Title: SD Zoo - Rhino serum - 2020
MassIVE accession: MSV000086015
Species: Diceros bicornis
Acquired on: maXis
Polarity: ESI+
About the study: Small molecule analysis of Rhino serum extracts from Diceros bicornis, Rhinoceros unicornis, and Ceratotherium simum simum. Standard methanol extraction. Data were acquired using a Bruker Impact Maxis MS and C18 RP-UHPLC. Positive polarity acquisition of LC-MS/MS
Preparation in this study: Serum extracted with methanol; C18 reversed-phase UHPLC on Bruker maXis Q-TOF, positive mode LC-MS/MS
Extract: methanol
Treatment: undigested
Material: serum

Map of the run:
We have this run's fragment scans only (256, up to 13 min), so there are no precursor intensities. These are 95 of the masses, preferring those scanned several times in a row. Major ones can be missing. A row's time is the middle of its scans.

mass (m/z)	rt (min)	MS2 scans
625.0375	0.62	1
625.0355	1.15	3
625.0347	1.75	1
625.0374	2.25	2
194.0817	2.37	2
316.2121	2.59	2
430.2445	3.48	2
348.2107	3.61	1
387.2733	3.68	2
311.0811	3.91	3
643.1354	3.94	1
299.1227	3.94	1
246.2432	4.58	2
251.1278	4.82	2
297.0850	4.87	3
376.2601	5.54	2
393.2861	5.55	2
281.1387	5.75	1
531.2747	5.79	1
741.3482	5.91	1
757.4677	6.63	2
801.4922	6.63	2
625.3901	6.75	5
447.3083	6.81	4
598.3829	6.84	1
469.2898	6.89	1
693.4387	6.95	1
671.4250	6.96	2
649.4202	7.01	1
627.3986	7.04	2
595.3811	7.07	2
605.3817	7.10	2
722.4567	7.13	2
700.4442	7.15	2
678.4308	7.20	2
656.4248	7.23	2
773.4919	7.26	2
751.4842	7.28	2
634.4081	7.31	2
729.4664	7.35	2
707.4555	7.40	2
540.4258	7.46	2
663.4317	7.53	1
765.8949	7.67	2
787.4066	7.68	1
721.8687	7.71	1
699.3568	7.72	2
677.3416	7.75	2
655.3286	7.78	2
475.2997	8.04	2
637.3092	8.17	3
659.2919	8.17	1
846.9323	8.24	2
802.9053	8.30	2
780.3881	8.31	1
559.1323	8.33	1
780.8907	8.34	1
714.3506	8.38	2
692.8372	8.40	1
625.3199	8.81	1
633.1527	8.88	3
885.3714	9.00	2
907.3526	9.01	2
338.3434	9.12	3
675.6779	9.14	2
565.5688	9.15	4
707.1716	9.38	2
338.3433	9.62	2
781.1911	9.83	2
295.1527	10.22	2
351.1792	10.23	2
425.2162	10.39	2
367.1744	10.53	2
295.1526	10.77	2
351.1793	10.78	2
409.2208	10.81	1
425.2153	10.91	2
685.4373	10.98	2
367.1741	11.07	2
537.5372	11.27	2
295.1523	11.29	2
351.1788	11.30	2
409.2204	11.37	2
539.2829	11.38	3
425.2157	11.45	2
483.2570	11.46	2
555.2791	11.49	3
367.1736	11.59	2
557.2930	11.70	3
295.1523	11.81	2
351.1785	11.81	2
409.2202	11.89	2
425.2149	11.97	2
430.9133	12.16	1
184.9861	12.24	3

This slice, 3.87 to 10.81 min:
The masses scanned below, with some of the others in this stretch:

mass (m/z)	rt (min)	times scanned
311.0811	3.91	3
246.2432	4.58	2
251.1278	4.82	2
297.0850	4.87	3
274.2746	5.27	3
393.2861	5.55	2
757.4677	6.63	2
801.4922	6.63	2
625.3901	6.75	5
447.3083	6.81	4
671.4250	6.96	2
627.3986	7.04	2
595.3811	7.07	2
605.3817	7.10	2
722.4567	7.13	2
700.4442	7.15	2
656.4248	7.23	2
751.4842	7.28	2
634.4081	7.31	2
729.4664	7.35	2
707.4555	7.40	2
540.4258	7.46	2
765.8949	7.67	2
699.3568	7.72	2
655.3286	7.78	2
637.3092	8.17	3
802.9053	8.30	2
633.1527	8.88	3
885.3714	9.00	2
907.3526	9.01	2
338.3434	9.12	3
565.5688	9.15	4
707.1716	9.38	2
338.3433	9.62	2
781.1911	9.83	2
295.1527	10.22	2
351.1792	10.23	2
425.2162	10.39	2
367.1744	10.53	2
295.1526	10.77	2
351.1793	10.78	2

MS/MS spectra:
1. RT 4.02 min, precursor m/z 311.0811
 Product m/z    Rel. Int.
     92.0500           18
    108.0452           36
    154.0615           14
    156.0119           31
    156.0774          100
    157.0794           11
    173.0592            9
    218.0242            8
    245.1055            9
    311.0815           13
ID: Likely Sulfadimethoxine, COc1cc(NS(=O)(=O)c2ccc(N)cc2)nc(OC)n1 (C12H14N4O4S, [M+H]+). (p = 0.78).
Peak formulas, by exact mass: m/z 92.0500 C6H6N+; m/z 108.0452 C6H6NO+; m/z 154.0615 C6H8N3O2+ (C6H7NO2S lost); m/z 156.0119 C6H6NO2S+ (C6H9N3O2 lost); m/z 156.0774 C6H10N3O2+ (C6H5NO2S lost); m/z 218.0242 C6H8N3O4S+ (C6H7N lost); m/z 311.0815 C12H15N4O4S+ (precursor)
Structure candidates for C12H14N4O4S [M+H]+, most likely first: Sulfadimethoxine, COc1cc(NS(=O)(=O)c2ccc(N)cc2)nc(OC)n1, p=78%; sulphamoprine, COc1cc(OC)nc(NS(=O)(=O)c2ccc(N)cc2)n1, p=9%; Sulfadoxine, COc1ncnc(NS(=O)(=O)c2ccc(N)cc2)c1OC, p=5%; not listed, p=8%

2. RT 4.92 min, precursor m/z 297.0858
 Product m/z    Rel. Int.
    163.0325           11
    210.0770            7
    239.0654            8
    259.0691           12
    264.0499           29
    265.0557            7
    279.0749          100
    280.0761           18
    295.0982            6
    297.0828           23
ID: C14H11F3N2O2, seen as [M+H]+; assigned to Flunixin, Cc1c(Nc2ncccc2C(=O)O)cccc1C(F)(F)F. (p = 0.91). Likely class: Benzene and substituted derivatives. This scan alone may not settle the call.
Peak formulas, by exact mass: m/z 163.0325 C5H5F2N2O2+ (C9H7F lost); m/z 264.0499 C13H7F3N2O+•; m/z 279.0749 C14H10F3N2O+ (H2O lost); m/z 297.0828 C14H12F3N2O2+ (precursor)
Structure candidates for C14H11F3N2O2 [M+H]+, most likely first: Flunixin, Cc1c(Nc2ncccc2C(=O)O)cccc1C(F)(F)F, p=91%; not listed, p=9%

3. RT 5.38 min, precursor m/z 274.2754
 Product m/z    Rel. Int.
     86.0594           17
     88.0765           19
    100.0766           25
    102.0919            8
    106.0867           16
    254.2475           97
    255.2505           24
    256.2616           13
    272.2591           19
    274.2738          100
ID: Composition C16H36NO2+; not identified further.

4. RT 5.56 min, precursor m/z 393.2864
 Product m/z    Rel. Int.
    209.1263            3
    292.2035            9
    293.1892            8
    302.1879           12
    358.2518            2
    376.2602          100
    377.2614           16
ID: Tentatively CC(C)(C)C(=O)Nc1cc(NC(=O)C(C)(C)C)cc(NC(=O)C(C)(C)C)c1 (C21H33N3O3, [M+NH4]+). (p = 0.67). Likely class: Benzene and substituted derivatives.
Peak formulas, by exact mass: m/z 292.2035 C16H26N3O2+ (C5H11NO lost); m/z 302.1879 C19H26O3+•; m/z 376.2602 C21H34N3O3+ (NH3 lost)
Structure candidates for C21H33N3O3 [M+NH4]+, most likely first: CC(C)(C)C(=O)Nc1cc(NC(=O)C(C)(C)C)cc(NC(=O)C(C)(C)C)c1, p=67%; N-[3,5-bis(2-methylbutanoylamino)phenyl]-2-methylbutanamide, CCC(C)C(=O)Nc1cc(NC(=O)C(C)CC)cc(NC(=O)C(C)CC)c1, p=5%; not listed, p=28%

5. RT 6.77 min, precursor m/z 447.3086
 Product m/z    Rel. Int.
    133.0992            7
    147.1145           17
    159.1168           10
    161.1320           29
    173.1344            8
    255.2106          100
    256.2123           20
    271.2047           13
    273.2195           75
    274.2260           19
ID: Ion C27H43O5+, likely [M+H]+ of C27H42O5; structure open. This scan alone may not settle the call. (p = 0.86).
Peak formulas, by exact mass: m/z 159.1168 C12H15+; m/z 161.1320 C12H17+; m/z 255.2106 C19H27+ (C8H16O5 lost); m/z 271.2047 C19H27O+ (C8H16O4 lost)
Structure candidates for C27H42O5 [M+H]+, most likely first: CC1COC2(OC3CC4C5CCC6CC(O)CCC6(C)C5CCC4(C)C3C2C)C(O)C1=O, p=9%; CC1C2C(CC3C4CCC5CC(O)CCC5(C)C4CCC32C)OC12CCC(C(=O)O)CO2 (in silico), p=6%; not listed, p=85%

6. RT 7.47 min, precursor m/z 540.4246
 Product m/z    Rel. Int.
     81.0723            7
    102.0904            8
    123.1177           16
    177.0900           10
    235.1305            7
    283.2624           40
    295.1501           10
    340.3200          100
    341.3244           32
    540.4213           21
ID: Ion C31H58NO6+, likely [M+H]+ of C31H57NO6; structure open. (p = 0.78). Likely class: Fatty Acyls.
Peak formulas, by exact mass: m/z 102.0904 C5H12NO+; m/z 123.1177 C9H15+; m/z 177.0900 C11H13O2+; m/z 283.2624 C18H35O2+; m/z 340.3200 C21H42NO2+; m/z 540.4213 C31H58NO6+ (precursor)
Structure candidates for C31H57NO6 [M+H]+, most likely first: CCCCCCCCCCCCCCCC(=O)OCCN1C(C)(C)CC(OC(=O)CCC(=O)O)CC1(C)C (in silico), p=23%; not listed, p=77%

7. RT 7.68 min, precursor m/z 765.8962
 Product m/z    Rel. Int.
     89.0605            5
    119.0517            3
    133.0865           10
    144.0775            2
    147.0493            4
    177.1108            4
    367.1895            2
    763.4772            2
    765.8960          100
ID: By mass alone: 133.0865 C6H13O3+, 89.0605 C4H9O2+.

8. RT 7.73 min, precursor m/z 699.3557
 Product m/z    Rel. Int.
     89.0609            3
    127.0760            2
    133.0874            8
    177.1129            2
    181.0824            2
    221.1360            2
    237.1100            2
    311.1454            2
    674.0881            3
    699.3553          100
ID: Ion formula probably C33H56NaO14+. This scan alone may not settle the call.

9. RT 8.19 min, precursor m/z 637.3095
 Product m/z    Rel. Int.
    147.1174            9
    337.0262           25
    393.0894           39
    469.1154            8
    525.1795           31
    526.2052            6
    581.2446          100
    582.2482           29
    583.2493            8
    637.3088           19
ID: Mass differences fit C4H8 to 581.2446. By mass alone: 147.1174 C11H15+.

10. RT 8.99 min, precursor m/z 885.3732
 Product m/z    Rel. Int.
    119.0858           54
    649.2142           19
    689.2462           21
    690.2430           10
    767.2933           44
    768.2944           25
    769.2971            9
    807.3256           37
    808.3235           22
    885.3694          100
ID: Tentatively CC(C)(c1ccccc1)c1ccc(OP2(=O)OCC3(CO2)COP(=O)(Oc2ccc(C(C)(C)c4ccccc4)cc2C(C)(C)c2ccccc2)OC3)c(C(C)(C)c2ccccc2)c1 (C53H58O8P2, [M+H]+). (p = 0.55).
Peak formulas, by exact mass: m/z 119.0858 C9H11+; m/z 807.3256 C47H53O8P2+ (C6H6 lost); m/z 885.3694 C53H59O8P2+ (precursor)
Structure candidates for C53H58O8P2 [M+H]+, most likely first: CC(C)(c1ccccc1)c1ccc(OP2(=O)OCC3(CO2)COP(=O)(Oc2ccc(C(C)(C)c4ccccc4)cc2C(C)(C)c2ccccc2)OC3)c(C(C)(C)c2ccccc2)c1, p=55%; not listed, p=45%

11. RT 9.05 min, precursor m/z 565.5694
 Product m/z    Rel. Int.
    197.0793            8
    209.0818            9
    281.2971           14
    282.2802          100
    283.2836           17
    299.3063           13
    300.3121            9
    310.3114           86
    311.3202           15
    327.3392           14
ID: Likely N-[2-(hexadecanoylamino)ethyl]octadecanamide, CCCCCCCCCCCCCCCCCC(=O)NCCNC(=O)CCCCCCCCCCCCCCC or a close isomer (C36H72N2O2, [M+H]+). (p = 0.71).
Peak formulas, by exact mass: m/z 281.2971 C18H37N2+; m/z 282.2802 C18H36NO+; m/z 299.3063 C18H39N2O+; m/z 310.3114 C20H40NO+; m/z 327.3392 C20H43N2O+

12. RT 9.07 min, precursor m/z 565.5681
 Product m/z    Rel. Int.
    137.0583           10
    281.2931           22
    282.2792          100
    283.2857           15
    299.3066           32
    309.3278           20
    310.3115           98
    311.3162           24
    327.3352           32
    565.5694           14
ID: Likely N-[2-(hexadecanoylamino)ethyl]octadecanamide, CCCCCCCCCCCCCCCCCC(=O)NCCNC(=O)CCCCCCCCCCCCCCC or a close isomer (C36H72N2O2, [M+H]+). (p = 0.72).
Peak formulas, by exact mass: m/z 282.2792 C18H36NO+; m/z 299.3066 C18H39N2O+; m/z 309.3278 C20H41N2+; m/z 310.3115 C20H40NO+; m/z 327.3352 C20H43N2O+; m/z 565.5694 C36H73N2O2+ (precursor)

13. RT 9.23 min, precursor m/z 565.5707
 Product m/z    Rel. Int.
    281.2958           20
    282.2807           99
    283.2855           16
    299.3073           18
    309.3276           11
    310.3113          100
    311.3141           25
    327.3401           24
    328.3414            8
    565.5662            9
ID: Likely N-[2-(hexadecanoylamino)ethyl]octadecanamide, CCCCCCCCCCCCCCCCCC(=O)NCCNC(=O)CCCCCCCCCCCCCCC or a close isomer (C36H72N2O2, [M+H]+). (p = 0.72).
Peak formulas, by exact mass: m/z 281.2958 C18H37N2+; m/z 282.2807 C18H36NO+; m/z 299.3073 C18H39N2O+; m/z 309.3276 C20H41N2+; m/z 310.3113 C20H40NO+; m/z 565.5662 C36H73N2O2+ (precursor)

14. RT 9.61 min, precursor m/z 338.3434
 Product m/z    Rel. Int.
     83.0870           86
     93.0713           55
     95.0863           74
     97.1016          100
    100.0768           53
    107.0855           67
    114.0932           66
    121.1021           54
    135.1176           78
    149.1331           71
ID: Ion C22H44NO+, likely [M+H]+ of C22H43NO; structure open. (p = 0.96).
Peak formulas, by exact mass: m/z 95.0863 C7H11+; m/z 97.1016 C7H13+; m/z 100.0768 C5H10NO+; m/z 107.0855 C8H11+; m/z 121.1021 C9H13+; m/z 135.1176 C10H15+; m/z 149.1331 C11H17+

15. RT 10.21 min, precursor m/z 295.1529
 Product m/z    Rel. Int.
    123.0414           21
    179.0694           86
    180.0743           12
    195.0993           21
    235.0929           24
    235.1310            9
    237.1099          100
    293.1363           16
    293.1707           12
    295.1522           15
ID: Ion formula probably C14H24NaO5+. (p = 0.80).
Peak formulas, by exact mass: m/z 123.0414 C5H8NaO2+ (C9H16O3 lost); m/z 195.0993 C9H16NaO3+ (C5H8O2 lost); m/z 235.0929 C11H16NaO4+ (C3H8O lost); m/z 235.1310 C12H20NaO3+ (C2H4O2 lost); m/z 237.1099 C11H18NaO4+ (C3H6O lost); m/z 295.1522 C14H24NaO5+ (precursor)
Structure candidates for C14H24O5 [M+Na]+, most likely first: 1,2-bis[(4S)-2,2-dimethyl-1,3-dioxolan-4-yl]but-3-en-2-ol, C=CC(O)(CC1COC(C)(C)O1)C1COC(C)(C)O1, p=16%; not listed, p=84%

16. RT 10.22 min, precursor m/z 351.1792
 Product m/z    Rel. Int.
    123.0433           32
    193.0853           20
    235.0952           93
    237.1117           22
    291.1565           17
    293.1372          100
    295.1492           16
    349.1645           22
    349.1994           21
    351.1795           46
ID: Ion C17H28NaO6+, likely [M+Na]+ of C17H28O6; structure open. (p = 0.83).
Peak formulas, by exact mass: m/z 123.0433 C7H7O2+; m/z 193.0853 C11H13O3+; m/z 235.0952 C11H16NaO4+ (C6H12O2 lost); m/z 237.1117 C13H17O4+; m/z 291.1565 C15H24NaO4+ (C2H4O2 lost); m/z 351.1795 C17H28NaO6+ (precursor)

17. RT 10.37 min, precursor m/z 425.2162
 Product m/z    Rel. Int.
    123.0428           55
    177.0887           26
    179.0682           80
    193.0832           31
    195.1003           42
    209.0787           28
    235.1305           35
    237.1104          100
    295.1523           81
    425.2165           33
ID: Ion C20H34NaO8+, likely [M+Na]+ of C20H34O8; structure open. (p = 0.89).
Peak formulas, by exact mass: m/z 123.0428 C5H8NaO2+; m/z 177.0887 C9H14NaO2+; m/z 179.0682 C8H12NaO3+; m/z 193.0832 C9H14NaO3+; m/z 195.1003 C9H16NaO3+; m/z 209.0787 C9H14NaO4+; m/z 235.1305 C12H20NaO3+ (C8H14O5 lost); m/z 237.1104 C11H18NaO4+ (C9H16O4 lost); m/z 425.2165 C20H34NaO8+ (precursor)

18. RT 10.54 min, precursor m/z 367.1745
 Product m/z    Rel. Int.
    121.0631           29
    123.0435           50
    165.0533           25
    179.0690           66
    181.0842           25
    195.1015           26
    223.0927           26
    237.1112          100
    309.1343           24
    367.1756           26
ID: Ion C17H28NaO7+, likely [M+Na]+ of C17H28O7; structure open. This scan alone may not settle the call. (p = 0.74).
Peak formulas, by exact mass: m/z 121.0631 C6H10NaO+; m/z 123.0435 C7H7O2+; m/z 165.0533 C7H10NaO3+; m/z 179.0690 C8H12NaO3+ (C9H16O4 lost); m/z 181.0842 C8H14NaO3+ (C9H14O4 lost); m/z 195.1015 C11H15O3+ (C6H13NaO4 lost); m/z 367.1756 C17H28NaO7+ (precursor)

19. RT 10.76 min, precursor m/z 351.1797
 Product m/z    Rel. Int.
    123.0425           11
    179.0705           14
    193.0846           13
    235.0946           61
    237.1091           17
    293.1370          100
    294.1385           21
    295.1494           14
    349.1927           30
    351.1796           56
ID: Ion C17H28NaO6+, likely [M+Na]+ of C17H28O6; structure open. (p = 0.82).
Peak formulas, by exact mass: m/z 123.0425 C5H8NaO2+; m/z 179.0705 C10H11O3+; m/z 193.0846 C9H14NaO3+ (C8H14O3 lost); m/z 235.0946 C11H16NaO4+ (C6H12O2 lost); m/z 237.1091 C11H18NaO4+ (C6H10O2 lost); m/z 351.1796 C17H28NaO6+ (precursor)

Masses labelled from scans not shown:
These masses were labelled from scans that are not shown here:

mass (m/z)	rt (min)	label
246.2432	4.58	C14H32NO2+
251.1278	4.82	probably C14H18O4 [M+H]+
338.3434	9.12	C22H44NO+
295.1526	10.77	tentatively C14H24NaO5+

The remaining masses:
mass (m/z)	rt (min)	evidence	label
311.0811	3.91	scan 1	likely Sulfadimethoxine, C12H14N4O4S [M+H]+, often an added standard
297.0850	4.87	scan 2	likely Flunixin, C14H11F3N2O2 [M+H]+
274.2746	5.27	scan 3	probably C16H36NO2+
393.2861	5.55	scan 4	tentatively CC(C)(C)C(=O)Nc1cc(NC(=O)C(C)(C)C)cc(NC(=O)C(C)(C)C)c1, C21H33N3O3 [M+NH4]+, usually a lab contaminant
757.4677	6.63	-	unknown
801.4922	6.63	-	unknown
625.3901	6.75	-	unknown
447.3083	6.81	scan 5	probably C27H42O5 [M+H]+
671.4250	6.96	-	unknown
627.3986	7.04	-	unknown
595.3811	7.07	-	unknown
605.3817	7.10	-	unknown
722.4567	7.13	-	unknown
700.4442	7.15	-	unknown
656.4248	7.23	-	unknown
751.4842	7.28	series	likely a PEG-type polymer or detergent, one of a series 44.026 Da apart in neutral mass
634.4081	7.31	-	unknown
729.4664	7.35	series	likely a PEG-type polymer or detergent, one of a series 44.026 Da apart in neutral mass
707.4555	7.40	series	likely a PEG-type polymer or detergent, one of a series 44.026 Da apart in neutral mass
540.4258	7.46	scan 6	probably C31H57NO6 [M+H]+
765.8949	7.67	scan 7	unknown
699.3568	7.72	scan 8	tentatively C33H56NaO14+, in a PEG-type series, so probably a contaminant
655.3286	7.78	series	likely a PEG-type polymer or detergent, one of a series 44.026 Da apart in neutral mass
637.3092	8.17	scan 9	unknown
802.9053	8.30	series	likely a PEG-type polymer or detergent, one of a series 44.026 Da apart in neutral mass
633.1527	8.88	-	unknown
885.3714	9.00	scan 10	tentatively CC(C)(c1ccccc1)c1ccc(OP2(=O)OCC3(CO2)COP(=O)(Oc2ccc(C(C)(C)c4ccccc4)cc2C(C)(C)c2ccccc2)OC3)c(C(C)(C)c2ccccc2)c1, C53H58O8P2 [M+H]+, usually a lab contaminant
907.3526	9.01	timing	probably [M+Na]+ of the molecule that gives 885.3714 (C53H58O8P2), usually a lab contaminant
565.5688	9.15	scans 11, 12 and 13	likely N-[2-(hexadecanoylamino)ethyl]octadecanamide or an isomer, C36H72N2O2 [M+H]+, usually a lab contaminant
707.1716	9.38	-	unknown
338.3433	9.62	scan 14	probably C22H43NO [M+H]+
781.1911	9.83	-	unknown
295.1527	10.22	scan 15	tentatively C14H24NaO5+
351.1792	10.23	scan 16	probably C17H28O6 [M+Na]+
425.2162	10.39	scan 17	probably C20H34O8 [M+Na]+
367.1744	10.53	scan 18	probably C17H28O7 [M+Na]+
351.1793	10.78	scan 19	probably C17H28O6 [M+Na]+

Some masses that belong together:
- At 9.00 min, 2 masses probably come from one molecule, tentatively CC(C)(c1ccccc1)c1ccc(OP2(=O)OCC3(CO2)COP(=O)(Oc2ccc(C(C)(C)c4ccccc4)cc2C(C)(C)c2ccccc2)OC3)c(C(C)(C)c2ccccc2)c1 (C53H58O8P2), usually a lab contaminant: 885.3714 [M+H]+ and 907.3526 [M+Na]+.